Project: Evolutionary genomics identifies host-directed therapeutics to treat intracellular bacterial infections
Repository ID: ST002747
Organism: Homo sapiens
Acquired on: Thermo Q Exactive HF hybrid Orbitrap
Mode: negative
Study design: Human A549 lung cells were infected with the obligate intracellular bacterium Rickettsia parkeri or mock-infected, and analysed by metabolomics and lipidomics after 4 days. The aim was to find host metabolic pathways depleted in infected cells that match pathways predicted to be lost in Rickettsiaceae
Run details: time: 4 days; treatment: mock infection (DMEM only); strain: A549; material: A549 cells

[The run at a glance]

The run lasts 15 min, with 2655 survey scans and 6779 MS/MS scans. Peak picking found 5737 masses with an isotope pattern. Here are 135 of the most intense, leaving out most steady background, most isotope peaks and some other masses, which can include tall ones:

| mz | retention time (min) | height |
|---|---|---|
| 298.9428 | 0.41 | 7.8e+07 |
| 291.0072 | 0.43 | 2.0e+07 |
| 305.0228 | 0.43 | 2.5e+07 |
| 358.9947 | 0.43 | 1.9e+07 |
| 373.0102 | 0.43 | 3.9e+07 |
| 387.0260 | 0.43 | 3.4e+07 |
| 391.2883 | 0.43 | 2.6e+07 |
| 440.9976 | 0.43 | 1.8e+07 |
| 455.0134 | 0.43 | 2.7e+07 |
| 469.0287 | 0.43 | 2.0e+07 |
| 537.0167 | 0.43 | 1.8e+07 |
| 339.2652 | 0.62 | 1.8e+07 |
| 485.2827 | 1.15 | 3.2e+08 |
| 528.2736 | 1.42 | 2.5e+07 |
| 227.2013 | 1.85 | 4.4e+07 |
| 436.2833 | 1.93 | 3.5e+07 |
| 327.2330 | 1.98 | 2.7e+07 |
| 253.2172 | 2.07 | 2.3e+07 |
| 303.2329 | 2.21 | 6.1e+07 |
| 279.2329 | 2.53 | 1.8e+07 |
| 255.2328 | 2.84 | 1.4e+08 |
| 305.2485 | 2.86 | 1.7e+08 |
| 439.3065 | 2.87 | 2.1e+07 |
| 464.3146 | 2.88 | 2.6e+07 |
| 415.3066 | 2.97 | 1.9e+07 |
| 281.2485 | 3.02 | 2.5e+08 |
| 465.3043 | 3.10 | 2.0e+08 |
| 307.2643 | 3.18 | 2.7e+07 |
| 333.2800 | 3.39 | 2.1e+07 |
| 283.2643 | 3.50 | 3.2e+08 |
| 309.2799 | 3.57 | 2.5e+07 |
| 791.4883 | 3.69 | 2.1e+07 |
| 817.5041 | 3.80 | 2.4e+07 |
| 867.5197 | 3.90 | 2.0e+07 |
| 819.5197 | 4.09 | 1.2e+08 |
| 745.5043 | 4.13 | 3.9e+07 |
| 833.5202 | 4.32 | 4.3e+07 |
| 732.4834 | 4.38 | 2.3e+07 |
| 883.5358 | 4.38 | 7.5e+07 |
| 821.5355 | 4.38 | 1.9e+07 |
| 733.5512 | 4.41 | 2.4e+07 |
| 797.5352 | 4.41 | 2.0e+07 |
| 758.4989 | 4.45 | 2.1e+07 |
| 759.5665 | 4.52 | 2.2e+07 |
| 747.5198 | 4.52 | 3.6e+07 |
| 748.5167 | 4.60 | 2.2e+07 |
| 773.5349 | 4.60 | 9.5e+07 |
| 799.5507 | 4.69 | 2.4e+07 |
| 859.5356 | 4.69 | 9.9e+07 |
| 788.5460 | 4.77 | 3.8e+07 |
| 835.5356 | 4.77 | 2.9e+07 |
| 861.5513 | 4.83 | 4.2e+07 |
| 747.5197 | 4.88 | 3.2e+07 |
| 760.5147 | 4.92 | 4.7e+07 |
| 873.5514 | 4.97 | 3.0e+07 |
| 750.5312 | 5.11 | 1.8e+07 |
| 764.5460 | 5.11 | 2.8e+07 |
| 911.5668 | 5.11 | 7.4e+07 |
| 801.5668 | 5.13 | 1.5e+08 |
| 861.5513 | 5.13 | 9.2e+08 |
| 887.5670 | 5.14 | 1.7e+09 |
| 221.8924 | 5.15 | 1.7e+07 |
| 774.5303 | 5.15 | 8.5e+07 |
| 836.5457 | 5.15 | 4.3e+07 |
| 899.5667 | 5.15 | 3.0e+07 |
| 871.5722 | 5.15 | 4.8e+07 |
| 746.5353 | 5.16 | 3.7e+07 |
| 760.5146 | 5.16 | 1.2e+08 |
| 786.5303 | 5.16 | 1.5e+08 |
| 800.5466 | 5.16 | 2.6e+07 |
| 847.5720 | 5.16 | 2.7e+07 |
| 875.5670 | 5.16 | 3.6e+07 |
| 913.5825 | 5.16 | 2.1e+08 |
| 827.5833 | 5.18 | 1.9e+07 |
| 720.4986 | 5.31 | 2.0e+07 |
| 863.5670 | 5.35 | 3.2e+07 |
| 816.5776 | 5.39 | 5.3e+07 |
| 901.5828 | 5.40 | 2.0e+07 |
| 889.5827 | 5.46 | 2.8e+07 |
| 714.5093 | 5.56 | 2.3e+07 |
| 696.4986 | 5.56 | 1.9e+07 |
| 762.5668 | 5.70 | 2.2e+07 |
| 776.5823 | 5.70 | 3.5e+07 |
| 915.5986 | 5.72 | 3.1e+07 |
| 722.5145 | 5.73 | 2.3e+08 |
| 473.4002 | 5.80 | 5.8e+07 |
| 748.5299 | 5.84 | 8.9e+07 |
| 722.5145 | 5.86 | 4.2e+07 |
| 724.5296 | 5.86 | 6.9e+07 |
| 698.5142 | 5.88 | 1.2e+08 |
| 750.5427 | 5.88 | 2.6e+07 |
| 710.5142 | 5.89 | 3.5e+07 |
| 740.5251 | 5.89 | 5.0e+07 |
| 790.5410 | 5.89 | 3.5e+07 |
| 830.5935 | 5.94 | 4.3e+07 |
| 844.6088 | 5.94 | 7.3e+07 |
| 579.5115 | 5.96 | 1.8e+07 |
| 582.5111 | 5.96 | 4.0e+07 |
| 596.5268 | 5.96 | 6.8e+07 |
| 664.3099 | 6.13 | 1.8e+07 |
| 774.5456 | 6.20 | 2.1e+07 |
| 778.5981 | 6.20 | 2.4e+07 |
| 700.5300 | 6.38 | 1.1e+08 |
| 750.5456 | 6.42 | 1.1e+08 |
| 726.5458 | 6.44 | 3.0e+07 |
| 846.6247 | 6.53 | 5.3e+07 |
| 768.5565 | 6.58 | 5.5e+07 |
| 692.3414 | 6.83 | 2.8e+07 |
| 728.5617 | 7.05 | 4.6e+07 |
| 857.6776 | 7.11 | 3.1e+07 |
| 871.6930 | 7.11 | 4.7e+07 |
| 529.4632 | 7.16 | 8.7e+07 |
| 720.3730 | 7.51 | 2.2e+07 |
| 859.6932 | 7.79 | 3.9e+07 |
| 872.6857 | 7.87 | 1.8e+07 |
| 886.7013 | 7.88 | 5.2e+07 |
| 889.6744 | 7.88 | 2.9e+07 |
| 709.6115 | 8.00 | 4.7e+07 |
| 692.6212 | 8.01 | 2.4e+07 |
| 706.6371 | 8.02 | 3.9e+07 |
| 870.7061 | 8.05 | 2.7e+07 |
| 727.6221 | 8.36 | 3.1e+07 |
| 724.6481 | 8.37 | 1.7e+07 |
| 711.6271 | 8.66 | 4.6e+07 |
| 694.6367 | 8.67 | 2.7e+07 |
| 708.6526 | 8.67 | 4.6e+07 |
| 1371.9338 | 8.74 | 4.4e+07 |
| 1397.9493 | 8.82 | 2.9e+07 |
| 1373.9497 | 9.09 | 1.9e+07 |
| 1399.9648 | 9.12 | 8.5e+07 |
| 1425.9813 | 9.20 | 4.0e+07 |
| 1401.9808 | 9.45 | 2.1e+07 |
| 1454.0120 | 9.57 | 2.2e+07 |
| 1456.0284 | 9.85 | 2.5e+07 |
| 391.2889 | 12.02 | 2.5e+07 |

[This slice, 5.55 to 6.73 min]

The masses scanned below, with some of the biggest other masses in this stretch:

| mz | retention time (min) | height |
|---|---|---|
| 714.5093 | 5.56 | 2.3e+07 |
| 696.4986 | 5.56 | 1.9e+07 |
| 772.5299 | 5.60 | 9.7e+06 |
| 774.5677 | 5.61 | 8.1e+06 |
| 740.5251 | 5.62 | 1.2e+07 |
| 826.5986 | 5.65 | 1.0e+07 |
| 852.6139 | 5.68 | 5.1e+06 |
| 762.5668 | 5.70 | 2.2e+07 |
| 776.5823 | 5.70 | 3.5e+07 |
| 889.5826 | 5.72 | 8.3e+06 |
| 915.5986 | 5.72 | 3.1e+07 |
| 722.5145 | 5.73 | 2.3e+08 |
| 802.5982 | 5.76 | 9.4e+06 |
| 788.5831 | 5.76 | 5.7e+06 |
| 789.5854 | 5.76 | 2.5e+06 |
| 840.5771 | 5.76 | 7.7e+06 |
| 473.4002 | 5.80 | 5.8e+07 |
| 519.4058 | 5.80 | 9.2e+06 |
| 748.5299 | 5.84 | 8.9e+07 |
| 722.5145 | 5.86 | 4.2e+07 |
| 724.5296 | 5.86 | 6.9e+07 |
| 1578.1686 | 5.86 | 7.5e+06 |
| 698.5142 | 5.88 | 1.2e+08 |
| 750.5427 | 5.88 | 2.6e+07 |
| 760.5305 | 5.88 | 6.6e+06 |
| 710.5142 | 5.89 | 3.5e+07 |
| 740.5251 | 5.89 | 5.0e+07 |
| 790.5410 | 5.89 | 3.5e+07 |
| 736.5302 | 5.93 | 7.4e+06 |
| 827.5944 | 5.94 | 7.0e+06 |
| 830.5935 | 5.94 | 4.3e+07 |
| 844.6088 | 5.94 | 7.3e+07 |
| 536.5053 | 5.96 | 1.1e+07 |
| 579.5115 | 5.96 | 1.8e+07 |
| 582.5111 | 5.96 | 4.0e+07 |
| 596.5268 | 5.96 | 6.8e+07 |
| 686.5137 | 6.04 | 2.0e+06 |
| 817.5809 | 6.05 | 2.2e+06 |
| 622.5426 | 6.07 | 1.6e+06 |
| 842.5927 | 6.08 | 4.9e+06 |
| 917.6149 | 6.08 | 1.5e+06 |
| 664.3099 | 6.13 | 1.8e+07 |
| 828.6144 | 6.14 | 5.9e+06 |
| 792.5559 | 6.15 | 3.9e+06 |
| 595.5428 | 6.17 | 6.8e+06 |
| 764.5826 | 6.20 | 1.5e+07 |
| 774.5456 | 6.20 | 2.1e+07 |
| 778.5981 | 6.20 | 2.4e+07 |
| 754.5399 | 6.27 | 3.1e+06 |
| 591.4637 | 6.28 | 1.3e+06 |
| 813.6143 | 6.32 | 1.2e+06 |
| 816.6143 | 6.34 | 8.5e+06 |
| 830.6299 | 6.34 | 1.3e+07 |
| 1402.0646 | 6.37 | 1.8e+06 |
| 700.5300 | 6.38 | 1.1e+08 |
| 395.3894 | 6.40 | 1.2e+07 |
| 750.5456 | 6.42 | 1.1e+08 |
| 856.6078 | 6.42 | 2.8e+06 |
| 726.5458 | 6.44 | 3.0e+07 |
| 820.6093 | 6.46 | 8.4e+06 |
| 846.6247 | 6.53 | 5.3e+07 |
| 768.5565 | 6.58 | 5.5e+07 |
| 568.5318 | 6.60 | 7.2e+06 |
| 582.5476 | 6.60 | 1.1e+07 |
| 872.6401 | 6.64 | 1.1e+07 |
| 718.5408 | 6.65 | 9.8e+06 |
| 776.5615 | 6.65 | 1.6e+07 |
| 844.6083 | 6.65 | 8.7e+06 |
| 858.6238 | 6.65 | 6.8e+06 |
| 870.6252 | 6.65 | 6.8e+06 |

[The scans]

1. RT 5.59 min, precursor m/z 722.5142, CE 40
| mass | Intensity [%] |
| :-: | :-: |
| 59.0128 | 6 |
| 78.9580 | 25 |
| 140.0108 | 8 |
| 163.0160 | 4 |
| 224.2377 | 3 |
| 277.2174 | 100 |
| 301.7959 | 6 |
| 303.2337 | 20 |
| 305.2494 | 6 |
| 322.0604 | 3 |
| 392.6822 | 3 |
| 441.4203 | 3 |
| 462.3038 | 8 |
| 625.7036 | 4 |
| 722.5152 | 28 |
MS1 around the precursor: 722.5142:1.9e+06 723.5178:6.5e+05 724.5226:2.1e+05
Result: Likely formula C41H74NO7P ([M-H]-, ion C41H73NO7P-). Class: Glycerophospholipids.
Assigned peaks: m/z 140.0108 C2H7NO4P- | m/z 163.0160 C5H8O4P- | m/z 277.2174 C18H29O2- | m/z 722.5152 C41H73NO7P- (precursor)

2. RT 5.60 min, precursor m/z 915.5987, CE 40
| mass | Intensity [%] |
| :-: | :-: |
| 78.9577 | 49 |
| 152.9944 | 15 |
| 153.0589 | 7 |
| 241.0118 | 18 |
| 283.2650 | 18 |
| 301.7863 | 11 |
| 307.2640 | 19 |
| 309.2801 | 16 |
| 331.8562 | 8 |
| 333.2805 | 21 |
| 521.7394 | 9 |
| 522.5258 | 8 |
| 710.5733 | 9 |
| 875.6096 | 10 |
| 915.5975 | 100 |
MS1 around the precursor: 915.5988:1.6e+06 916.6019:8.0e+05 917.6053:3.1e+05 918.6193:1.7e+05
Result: Fragments are those of a phosphatidylinositol. Mass fits PI 40:3, C49H89O13P, as [M-H]-. Only the total of carbons and double bonds is known.
Assigned peaks: m/z 241.0118 C6H10O8P- | m/z 283.2650 C18H35O2- | m/z 307.2640 C20H35O2- | m/z 309.2801 C20H37O2- | m/z 333.2805 C22H37O2- | m/z 915.5975 C49H88O13P- (precursor)

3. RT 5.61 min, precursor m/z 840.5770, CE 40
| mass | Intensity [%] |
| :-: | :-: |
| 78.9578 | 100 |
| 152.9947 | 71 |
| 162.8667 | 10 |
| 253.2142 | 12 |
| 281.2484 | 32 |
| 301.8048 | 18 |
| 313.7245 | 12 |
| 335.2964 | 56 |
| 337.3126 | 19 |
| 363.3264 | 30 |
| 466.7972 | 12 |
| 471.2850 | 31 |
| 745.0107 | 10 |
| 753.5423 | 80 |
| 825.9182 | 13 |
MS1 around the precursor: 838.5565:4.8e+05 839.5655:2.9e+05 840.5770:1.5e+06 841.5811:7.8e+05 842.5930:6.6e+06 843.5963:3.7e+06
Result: phosphatidylserine; PS 18:1_22:2; C46H84NO10P; [M-H]-.
Assigned peaks: m/z 152.9947 C3H6O5P- | m/z 281.2484 C18H33O2- | m/z 363.3264 C24H43O2- | m/z 753.5423 C43H78O8P-

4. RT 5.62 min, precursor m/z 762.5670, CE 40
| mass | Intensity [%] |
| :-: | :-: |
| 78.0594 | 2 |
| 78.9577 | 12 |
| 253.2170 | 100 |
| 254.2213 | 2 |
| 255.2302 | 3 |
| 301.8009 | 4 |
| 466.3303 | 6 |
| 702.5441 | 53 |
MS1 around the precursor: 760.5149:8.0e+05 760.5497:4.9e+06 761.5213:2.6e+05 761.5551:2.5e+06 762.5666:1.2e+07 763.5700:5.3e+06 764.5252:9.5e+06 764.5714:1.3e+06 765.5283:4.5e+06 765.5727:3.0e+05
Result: A weak lead: PC O-32:1, C40H80NO7P, [M+HCOO]-.
Assigned peaks: m/z 253.2170 C16H29O2- | m/z 466.3303 C23H49NO6P- | m/z 702.5441 C39H77NO7P-

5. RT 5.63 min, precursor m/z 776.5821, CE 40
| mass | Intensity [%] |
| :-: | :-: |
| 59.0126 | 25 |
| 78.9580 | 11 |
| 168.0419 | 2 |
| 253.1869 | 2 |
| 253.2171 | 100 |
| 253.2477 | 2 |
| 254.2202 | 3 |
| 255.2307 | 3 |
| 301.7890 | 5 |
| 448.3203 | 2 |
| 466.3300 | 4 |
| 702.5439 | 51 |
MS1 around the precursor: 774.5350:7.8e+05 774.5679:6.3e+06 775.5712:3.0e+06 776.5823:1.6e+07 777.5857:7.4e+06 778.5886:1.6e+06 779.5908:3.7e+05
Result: Comes out with scan 4, and together they fit one molecule, C40H80NO7P, as [M+HCOO]- there and [M+CH3COO]- here. So this ion is probably C42H83NO9P-.
Assigned peaks: m/z 253.2171 C16H29O2- | m/z 702.5439 C39H77NO7P-

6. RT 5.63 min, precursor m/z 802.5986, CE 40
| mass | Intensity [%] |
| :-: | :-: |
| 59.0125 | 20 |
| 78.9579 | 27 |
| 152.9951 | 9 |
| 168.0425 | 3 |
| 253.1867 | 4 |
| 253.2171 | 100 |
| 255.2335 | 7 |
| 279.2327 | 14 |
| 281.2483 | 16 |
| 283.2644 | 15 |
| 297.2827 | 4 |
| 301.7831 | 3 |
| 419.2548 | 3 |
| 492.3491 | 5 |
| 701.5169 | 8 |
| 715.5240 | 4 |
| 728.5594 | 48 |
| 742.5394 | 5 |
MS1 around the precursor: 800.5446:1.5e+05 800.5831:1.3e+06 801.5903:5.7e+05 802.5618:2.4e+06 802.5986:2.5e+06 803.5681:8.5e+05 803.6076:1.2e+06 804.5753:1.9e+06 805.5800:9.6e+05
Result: Likely the lipid PC O-34:2 (C42H82NO7P, [M+CH3COO]-).
Assigned peaks: m/z 152.9951 C3H6O5P- | m/z 253.2171 C16H29O2- | m/z 255.2335 C16H31O2- | m/z 279.2327 C18H31O2- | m/z 281.2483 C18H33O2- | m/z 283.2644 C18H35O2- | m/z 728.5594 C41H79NO7P- | m/z 742.5394 C41H77NO8P-

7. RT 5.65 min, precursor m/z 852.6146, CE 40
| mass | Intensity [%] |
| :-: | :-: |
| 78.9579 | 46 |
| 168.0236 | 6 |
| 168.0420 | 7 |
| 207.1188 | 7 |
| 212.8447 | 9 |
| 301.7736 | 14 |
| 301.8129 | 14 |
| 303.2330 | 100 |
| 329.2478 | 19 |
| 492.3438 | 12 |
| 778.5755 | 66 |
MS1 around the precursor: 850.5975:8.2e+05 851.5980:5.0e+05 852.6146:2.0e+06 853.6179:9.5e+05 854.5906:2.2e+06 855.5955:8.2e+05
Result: Likely formula C46H84NO7P ([M+CH3COO]-, ion C48H87NO9P-). Class: Glycerophospholipids.
Assigned peaks: m/z 168.0420 C4H11NO4P- | m/z 303.2330 C20H31O2- | m/z 329.2478 C22H33O2- | m/z 492.3438 C29H48O6-• | m/z 778.5755 C45H81NO7P-

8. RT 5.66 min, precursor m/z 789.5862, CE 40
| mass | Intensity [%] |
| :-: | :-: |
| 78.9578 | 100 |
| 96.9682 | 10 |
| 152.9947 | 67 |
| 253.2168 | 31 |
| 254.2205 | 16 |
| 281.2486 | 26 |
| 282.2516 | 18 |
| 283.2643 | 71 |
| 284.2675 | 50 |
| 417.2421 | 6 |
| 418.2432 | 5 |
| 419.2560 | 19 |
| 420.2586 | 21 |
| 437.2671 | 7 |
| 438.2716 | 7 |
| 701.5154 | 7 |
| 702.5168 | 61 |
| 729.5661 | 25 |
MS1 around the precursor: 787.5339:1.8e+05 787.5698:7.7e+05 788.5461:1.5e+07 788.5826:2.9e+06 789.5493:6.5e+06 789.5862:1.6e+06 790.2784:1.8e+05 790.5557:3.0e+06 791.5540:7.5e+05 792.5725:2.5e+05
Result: Best ion formula, uncertain: C43H83NO9P-. What was isolated is the M+1 isotope of that ion. The spectrum may be mixed.

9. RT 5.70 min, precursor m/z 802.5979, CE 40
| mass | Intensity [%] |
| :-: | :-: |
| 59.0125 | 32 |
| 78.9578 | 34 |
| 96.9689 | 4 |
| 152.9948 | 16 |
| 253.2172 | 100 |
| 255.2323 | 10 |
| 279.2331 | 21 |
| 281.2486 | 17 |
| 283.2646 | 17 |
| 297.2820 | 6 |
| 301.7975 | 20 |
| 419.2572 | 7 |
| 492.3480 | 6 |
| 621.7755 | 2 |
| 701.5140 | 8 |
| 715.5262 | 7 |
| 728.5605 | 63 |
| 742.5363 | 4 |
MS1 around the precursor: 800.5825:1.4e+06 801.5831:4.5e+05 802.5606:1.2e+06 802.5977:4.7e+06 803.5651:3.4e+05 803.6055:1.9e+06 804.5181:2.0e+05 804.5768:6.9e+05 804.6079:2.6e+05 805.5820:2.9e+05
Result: Likely the lipid PC O-34:2 (C42H82NO7P, [M+CH3COO]-).
Assigned peaks: m/z 152.9948 C3H6O5P- | m/z 253.2172 C16H29O2- | m/z 255.2323 C16H31O2- | m/z 279.2331 C18H31O2- | m/z 281.2486 C18H33O2- | m/z 283.2646 C18H35O2- | m/z 419.2572 C21H40O6P- | m/z 715.5262 C40H76O8P- | m/z 728.5605 C41H79NO7P-

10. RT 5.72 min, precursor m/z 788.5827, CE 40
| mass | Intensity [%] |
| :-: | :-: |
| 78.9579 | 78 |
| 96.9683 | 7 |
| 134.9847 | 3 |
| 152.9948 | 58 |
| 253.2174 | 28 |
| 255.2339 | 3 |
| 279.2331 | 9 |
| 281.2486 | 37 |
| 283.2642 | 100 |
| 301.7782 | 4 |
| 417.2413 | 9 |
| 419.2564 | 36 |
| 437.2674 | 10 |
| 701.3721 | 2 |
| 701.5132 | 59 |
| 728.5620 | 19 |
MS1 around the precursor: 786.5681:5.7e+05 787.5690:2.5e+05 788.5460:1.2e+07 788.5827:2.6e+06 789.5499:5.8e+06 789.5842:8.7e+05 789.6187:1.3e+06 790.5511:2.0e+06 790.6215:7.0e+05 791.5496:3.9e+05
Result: Elutes with scan 6, and the two masses fit one molecule, C42H82NO7P, as [M+CH3COO]- there and [M+HCOO]- here. That would make the ion C43H83NO9P-.
Assigned peaks: m/z 152.9948 C3H6O5P- | m/z 253.2174 C16H29O2- | m/z 279.2331 C18H31O2- | m/z 281.2486 C18H33O2- | m/z 283.2642 C18H35O2- | m/z 417.2413 C21H38O6P- | m/z 419.2564 C21H40O6P- | m/z 437.2674 C21H42O7P- | m/z 701.5132 C39H74O8P-

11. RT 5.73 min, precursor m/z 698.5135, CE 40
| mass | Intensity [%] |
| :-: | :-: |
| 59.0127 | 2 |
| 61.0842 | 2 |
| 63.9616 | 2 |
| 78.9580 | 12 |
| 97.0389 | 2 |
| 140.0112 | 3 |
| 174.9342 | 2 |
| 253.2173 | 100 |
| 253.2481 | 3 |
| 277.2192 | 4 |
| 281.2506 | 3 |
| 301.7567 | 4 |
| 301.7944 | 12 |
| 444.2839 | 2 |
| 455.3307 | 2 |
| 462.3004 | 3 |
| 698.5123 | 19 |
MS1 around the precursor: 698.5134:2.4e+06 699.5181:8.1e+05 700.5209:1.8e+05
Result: Likely formula C39H74NO7P ([M-H]-, ion C39H73NO7P-). A better scan would help confirm this.
Assigned peaks: m/z 78.9580 O3P- | m/z 253.2173 C16H29O2- | m/z 698.5123 C39H73NO7P- (precursor)

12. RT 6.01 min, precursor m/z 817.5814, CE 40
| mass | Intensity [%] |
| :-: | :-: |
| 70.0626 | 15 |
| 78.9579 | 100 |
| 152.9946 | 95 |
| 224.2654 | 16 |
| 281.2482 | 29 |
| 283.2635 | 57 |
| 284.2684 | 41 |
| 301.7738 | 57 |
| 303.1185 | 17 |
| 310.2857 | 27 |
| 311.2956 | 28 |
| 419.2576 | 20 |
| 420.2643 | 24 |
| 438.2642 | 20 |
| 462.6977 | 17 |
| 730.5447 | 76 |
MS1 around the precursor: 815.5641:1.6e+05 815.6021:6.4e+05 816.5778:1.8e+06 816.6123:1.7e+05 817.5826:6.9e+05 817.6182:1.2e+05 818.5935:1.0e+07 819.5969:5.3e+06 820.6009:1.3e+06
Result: Composition C44H83NO10P-; not identified further. What was isolated is the M+1 isotope of that ion.

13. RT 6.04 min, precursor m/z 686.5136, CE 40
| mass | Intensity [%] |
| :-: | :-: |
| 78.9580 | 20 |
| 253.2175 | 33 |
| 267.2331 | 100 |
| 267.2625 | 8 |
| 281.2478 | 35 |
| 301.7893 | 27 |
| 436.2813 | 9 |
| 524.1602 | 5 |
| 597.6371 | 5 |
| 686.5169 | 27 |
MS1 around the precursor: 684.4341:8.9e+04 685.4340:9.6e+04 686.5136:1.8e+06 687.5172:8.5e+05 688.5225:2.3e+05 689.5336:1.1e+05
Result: Likely formula C38H74NO7P ([M-H]-, ion C38H73NO7P-). Class: Glycerophospholipids.
Assigned peaks: m/z 78.9580 O3P- | m/z 253.2175 C16H29O2- | m/z 267.2331 C17H31O2- | m/z 281.2478 C18H33O2- | m/z 686.5169 C38H73NO7P- (precursor)

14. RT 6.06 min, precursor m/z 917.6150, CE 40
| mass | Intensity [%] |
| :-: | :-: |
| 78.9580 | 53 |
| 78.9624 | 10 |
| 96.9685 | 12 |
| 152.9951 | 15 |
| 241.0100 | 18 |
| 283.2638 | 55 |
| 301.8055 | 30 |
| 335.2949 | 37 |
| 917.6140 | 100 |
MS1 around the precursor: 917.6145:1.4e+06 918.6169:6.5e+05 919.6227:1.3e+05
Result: Lipid PI 40:2 (C49H91O13P, [M-H]-); chains and positions are not fixed.
Assigned peaks: m/z 78.9580 O3P- | m/z 152.9951 C3H6O5P- | m/z 283.2638 C18H35O2- | m/z 335.2949 C22H39O2- | m/z 917.6140 C49H90O13P- (precursor)

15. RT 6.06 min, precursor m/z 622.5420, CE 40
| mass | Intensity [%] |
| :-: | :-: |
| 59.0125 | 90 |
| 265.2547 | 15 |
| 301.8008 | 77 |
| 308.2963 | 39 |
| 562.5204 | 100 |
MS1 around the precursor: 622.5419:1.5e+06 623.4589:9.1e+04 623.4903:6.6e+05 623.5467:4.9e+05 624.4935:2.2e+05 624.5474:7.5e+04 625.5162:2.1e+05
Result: Best ion formula, uncertain: C38H72NO5-.

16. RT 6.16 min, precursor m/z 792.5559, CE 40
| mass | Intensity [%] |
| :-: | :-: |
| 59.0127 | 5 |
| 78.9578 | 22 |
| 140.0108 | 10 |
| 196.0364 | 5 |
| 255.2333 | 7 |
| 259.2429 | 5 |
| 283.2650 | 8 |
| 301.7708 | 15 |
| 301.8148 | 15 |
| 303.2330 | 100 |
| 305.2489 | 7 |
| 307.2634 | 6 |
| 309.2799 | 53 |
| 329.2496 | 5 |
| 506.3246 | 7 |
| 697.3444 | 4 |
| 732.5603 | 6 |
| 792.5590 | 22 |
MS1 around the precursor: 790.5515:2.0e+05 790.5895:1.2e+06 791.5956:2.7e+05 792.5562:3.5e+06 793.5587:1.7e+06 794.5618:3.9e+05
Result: PE 20:1_20:4, C45H80NO8P, [M-H]-; phosphatidylethanolamine by its class-specific fragments.
Assigned peaks: m/z 140.0108 C2H7NO4P- | m/z 255.2333 C16H31O2- | m/z 259.2429 C19H31- | m/z 283.2650 C18H35O2- | m/z 303.2330 C20H31O2- | m/z 305.2489 C20H33O2- | m/z 307.2634 C20H35O2- | m/z 309.2799 C20H37O2- | m/z 506.3246 C25H49NO7P- | m/z 792.5590 C45H79NO8P- (precursor)

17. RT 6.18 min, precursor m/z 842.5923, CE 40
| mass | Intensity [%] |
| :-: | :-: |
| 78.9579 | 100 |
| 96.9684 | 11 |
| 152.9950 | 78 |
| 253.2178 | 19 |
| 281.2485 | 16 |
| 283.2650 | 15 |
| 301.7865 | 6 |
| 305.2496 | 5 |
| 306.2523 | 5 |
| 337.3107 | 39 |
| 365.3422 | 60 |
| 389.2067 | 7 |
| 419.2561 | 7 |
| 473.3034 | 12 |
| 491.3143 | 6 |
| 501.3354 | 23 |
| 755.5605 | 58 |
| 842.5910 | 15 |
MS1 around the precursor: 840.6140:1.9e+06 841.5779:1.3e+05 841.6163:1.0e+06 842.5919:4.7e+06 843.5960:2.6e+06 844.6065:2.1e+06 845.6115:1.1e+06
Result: PS 40:2, C46H86NO10P, [M-H]-; phosphatidylserine by its class-specific fragments. Sum composition; the individual chains are not resolved.
Assigned peaks: m/z 152.9950 C3H6O5P- | m/z 253.2178 C16H29O2- | m/z 281.2485 C18H33O2- | m/z 337.3107 C22H41O2- | m/z 365.3422 C24H45O2- | m/z 419.2561 C21H40O6P- | m/z 473.3034 C25H46O6P- | m/z 491.3143 C25H48O7P- | m/z 501.3354 C27H50O6P- | m/z 755.5605 C43H80O8P- | m/z 842.5910 C46H85NO10P- (precursor)

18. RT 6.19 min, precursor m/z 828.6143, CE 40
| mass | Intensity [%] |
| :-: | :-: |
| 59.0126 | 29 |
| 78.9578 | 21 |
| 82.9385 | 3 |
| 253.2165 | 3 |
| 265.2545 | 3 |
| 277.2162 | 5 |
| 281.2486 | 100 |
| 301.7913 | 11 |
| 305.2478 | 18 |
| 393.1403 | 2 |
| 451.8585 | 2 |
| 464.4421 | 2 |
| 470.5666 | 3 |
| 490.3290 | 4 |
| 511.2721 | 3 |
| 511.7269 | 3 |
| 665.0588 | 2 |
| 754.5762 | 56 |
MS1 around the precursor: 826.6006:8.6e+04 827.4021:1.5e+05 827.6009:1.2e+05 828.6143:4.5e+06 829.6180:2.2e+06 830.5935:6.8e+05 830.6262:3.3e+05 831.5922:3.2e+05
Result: Likely formula C44H84NO7P ([M+CH3COO]-, ion C46H87NO9P-).
Assigned peaks: m/z 277.2162 C18H29O2- | m/z 281.2486 C18H33O2- | m/z 305.2478 C20H33O2- | m/z 754.5762 C43H81NO7P-

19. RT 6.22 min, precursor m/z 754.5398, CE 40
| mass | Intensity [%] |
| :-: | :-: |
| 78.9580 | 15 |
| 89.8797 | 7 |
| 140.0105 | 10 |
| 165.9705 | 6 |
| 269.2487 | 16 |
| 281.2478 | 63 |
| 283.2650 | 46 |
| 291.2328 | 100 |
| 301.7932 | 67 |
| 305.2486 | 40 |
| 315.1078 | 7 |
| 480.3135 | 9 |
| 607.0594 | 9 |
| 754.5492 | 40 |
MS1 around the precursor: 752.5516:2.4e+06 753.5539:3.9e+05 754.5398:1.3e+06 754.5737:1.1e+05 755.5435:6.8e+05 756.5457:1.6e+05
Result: Lipid: PE 37:3 (C42H78NO8P, [M-H]-).
Assigned peaks: m/z 78.9580 O3P- | m/z 269.2487 C17H33O2- | m/z 281.2478 C18H33O2- | m/z 291.2328 C19H31O2- | m/z 305.2486 C20H33O2-

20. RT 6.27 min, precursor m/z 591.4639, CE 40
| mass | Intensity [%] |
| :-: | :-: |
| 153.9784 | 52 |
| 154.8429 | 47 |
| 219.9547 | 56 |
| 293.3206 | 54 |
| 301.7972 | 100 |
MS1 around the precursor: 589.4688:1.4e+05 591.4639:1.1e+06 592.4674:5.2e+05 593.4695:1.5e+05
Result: Best ion formula, uncertain: C36H63O6-. Some main peaks are unassigned, so the spectrum may be mixed.

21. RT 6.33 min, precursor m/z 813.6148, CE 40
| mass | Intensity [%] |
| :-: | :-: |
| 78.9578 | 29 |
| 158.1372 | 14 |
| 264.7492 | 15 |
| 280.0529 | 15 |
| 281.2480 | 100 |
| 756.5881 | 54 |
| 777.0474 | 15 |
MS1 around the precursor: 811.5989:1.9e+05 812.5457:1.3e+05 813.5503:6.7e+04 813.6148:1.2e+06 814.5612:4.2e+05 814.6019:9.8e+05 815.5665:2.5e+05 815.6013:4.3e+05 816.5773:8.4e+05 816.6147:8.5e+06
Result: Best ion formula, uncertain: C45H86N2O8P-. A better scan would help confirm this.

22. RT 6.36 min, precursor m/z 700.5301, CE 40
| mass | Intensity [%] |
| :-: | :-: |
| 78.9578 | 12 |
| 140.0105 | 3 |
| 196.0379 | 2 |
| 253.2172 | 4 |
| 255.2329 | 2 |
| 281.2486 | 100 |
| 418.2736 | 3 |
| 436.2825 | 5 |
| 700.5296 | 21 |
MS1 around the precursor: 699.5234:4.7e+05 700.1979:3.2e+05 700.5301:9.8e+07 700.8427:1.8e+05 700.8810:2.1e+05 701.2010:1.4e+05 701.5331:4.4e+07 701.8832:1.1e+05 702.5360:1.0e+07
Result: Composition C39H75NO7P-; not identified further. Class: Glycerophospholipids.
Assigned peaks: m/z 281.2486 C18H33O2- | m/z 436.2825 C21H43NO6P- | m/z 700.5296 C39H75NO7P- (precursor)

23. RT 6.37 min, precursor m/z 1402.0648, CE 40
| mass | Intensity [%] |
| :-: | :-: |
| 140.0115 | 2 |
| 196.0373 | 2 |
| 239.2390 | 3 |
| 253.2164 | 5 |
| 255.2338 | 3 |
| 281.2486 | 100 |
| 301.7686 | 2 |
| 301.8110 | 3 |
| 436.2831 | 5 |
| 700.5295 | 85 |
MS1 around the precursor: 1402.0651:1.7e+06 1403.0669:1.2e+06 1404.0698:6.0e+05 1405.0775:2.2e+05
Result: Composition C78H151N2O14P2-; not identified further. Class: Glycerophospholipids. Another ion of the same compound would help confirm this.
Assigned peaks: m/z 253.2164 C16H29O2- | m/z 281.2486 C18H33O2- | m/z 436.2831 C21H43NO6P-

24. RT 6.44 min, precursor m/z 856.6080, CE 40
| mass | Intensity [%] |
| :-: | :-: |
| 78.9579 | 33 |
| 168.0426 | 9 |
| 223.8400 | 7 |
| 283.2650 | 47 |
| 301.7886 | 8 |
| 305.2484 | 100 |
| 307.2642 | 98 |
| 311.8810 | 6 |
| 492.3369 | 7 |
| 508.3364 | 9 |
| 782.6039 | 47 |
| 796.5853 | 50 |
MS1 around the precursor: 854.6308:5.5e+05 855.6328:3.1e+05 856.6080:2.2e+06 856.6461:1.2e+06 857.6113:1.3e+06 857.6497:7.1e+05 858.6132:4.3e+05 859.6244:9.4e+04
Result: Lipid: PC 18:0_20:3 (C46H86NO8P, [M+HCOO]-).
Assigned peaks: m/z 168.0426 C4H11NO4P- | m/z 305.2484 C20H33O2- | m/z 307.2642 C20H35O2- | m/z 796.5853 C45H83NO8P-

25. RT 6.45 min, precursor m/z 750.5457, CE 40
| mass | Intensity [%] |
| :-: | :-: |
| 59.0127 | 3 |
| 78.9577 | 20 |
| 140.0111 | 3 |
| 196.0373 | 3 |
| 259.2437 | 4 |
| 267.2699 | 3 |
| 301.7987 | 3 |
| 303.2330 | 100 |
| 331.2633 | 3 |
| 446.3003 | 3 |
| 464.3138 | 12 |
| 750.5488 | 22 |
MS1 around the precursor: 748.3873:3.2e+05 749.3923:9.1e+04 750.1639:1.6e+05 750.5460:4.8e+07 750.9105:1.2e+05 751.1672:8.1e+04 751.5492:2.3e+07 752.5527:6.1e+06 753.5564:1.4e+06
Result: Likely formula C43H78NO7P ([M-H]-, ion C43H77NO7P-).
Assigned peaks: m/z 303.2330 C20H31O2- | m/z 464.3138 C23H47NO6P- | m/z 750.5488 C43H77NO7P- (precursor)

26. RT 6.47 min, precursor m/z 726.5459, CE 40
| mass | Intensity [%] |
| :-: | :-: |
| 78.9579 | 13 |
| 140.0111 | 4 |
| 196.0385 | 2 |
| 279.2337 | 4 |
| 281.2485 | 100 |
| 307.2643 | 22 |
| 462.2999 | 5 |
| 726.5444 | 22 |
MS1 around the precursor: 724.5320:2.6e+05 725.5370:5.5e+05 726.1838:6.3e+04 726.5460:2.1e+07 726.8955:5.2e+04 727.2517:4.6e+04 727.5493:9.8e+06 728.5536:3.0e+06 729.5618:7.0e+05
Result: Lipid PE O-36:3 (C41H78NO7P, [M-H]-); chains and positions are not fixed.
Assigned peaks: m/z 281.2485 C18H33O2- | m/z 307.2643 C20H35O2- | m/z 462.2999 C23H45NO6P- | m/z 726.5444 C41H77NO7P- (precursor)

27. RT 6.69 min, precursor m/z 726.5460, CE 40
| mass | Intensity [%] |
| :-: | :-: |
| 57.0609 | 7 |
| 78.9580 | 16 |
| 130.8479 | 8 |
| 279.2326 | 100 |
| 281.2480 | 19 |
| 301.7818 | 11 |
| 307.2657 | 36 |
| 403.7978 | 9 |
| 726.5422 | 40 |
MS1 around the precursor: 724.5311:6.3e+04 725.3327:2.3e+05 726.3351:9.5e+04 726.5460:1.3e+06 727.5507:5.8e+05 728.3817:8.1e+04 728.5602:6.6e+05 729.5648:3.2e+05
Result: Lipid PE O-36:3 (C41H78NO7P, [M-H]-); chains and positions are not fixed.
Assigned peaks: m/z 78.9580 O3P- | m/z 279.2326 C18H31O2- | m/z 281.2480 C18H33O2- | m/z 726.5422 C41H77NO7P- (precursor)

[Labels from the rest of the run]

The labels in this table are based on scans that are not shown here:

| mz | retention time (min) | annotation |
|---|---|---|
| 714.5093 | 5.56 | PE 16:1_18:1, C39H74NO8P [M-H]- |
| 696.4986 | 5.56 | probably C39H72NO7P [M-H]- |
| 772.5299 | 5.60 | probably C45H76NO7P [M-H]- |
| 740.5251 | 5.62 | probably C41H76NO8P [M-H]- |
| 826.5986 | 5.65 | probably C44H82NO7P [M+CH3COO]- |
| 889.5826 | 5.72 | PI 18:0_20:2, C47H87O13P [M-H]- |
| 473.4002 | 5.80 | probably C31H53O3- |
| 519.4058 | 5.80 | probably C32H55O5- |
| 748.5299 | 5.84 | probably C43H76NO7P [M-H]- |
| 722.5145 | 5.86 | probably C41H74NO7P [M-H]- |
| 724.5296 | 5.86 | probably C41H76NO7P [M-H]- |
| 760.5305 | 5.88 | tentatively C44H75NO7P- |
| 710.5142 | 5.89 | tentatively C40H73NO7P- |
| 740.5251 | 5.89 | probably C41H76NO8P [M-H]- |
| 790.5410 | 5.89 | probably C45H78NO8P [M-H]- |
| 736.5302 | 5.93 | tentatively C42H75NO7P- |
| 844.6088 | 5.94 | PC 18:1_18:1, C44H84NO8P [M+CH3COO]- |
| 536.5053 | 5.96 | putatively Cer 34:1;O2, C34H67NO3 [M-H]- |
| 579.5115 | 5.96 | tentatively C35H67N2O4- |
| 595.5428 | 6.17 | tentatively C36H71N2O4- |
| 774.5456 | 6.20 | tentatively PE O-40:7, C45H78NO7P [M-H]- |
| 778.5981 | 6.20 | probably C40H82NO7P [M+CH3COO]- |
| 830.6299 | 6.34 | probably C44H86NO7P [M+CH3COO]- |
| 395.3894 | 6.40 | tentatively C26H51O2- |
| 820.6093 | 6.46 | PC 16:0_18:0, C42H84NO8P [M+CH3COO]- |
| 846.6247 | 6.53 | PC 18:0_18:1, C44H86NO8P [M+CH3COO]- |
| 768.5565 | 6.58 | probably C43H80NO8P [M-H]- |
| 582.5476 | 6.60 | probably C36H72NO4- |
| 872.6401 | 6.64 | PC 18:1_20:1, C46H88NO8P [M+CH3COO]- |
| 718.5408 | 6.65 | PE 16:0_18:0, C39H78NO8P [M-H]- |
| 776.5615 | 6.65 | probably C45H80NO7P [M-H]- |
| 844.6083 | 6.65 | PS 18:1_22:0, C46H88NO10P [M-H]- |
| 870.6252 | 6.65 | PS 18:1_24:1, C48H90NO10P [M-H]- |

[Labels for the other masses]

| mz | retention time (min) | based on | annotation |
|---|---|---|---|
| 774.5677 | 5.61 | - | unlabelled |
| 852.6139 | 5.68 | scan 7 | probably C46H84NO7P [M+CH3COO]- |
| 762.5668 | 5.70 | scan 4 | tentatively PC O-32:1, C40H80NO7P [M+HCOO]- |
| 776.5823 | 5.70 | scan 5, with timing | probably [M+CH3COO]- of the molecule that gives 762.5668 (tentatively PC O-32:1) |
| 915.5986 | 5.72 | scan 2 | PI 40:3, C49H89O13P [M-H]- |
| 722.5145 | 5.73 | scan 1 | probably C41H74NO7P [M-H]- |
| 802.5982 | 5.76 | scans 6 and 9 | likely PC O-34:2, C42H82NO7P [M+CH3COO]- |
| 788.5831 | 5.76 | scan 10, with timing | probably [M+HCOO]- of the molecule that gives 802.5982 (likely PC O-34:2) |
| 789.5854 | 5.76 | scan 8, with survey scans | probably an isotope peak of 788.5831 |
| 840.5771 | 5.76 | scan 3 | PS 18:1_22:2, C46H84NO10P [M-H]- |
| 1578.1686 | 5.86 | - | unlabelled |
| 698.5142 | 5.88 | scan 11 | probably C39H74NO7P [M-H]- |
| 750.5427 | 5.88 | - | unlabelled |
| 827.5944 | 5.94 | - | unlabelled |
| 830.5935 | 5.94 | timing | probably [M+HCOO]- of the molecule that gives 844.6088 (PC 18:1_18:1) |
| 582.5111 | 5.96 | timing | probably [M+HCOO]- of the molecule that gives 536.5053 (putatively Cer 34:1;O2) |
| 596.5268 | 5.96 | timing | probably [M+CH3COO]- of the molecule that gives 536.5053 (putatively Cer 34:1;O2) |
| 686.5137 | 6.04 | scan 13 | probably C38H74NO7P [M-H]- |
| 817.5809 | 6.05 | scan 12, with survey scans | probably an isotope peak of 816.5770 |
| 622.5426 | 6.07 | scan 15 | tentatively C38H72NO5- |
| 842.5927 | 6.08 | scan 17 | PS 40:2, C46H86NO10P [M-H]- |
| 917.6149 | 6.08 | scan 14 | PI 40:2, C49H91O13P [M-H]- |
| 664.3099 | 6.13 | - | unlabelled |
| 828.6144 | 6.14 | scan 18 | probably C44H84NO7P [M+CH3COO]- |
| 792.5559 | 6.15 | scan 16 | PE 20:1_20:4, C45H80NO8P [M-H]- |
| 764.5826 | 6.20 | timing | probably [M+HCOO]- of the molecule that gives 778.5981 (C40H82NO7P) |
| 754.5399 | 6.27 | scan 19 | PE 37:3, C42H78NO8P [M-H]- |
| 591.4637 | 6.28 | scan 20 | tentatively C36H63O6- (the spectrum may be mixed) |
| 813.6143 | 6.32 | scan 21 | tentatively C45H86N2O8P- |
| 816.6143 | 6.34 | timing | probably [M+HCOO]- of the molecule that gives 830.6299 (C44H86NO7P) |
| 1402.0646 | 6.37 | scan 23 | probably C78H151N2O14P2- |
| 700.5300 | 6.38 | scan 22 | C39H75NO7P- |
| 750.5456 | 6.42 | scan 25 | probably C43H78NO7P [M-H]- |
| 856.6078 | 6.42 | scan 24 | PC 18:0_20:3, C46H86NO8P [M+HCOO]- |
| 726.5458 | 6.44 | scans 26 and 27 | PE O-36:3, C41H78NO7P [M-H]- |
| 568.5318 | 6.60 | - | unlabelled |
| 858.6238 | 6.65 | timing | probably [M+HCOO]- of the molecule that gives 872.6401 (PC 18:1_20:1) |

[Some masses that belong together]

- At 5.70 min, 2 masses probably come from one molecule, tentatively PC O-32:1 (C40H80NO7P): 762.5668 [M+HCOO]- and 776.5823 [M+CH3COO]-.
- At 5.76 min, 2 masses probably come from one molecule, likely PC O-34:2 (C42H82NO7P): 802.5982 [M+CH3COO]- and 788.5831 [M+HCOO]-.
- At 5.94 min, 2 masses probably come from one molecule, PC 18:1_18:1 (C44H84NO8P): 844.6088 [M+CH3COO]- and 830.5935 [M+HCOO]-.
- At 5.96 min, 3 masses probably come from one molecule, putatively Cer 34:1;O2 (C34H67NO3): 536.5053 [M-H]-, 582.5111 [M+HCOO]- and 596.5268 [M+CH3COO]-.
- At 6.20 min, 2 masses probably come from one molecule, C40H82NO7P: 778.5981 [M+CH3COO]- and 764.5826 [M+HCOO]-.
- At 6.34 min, 2 masses probably come from one molecule, C44H86NO7P: 830.6299 [M+CH3COO]- and 816.6143 [M+HCOO]-.
- At 6.64 min, 2 masses probably come from one molecule, PC 18:1_20:1 (C46H88NO8P): 872.6401 [M+CH3COO]- and 858.6238 [M+HCOO]-.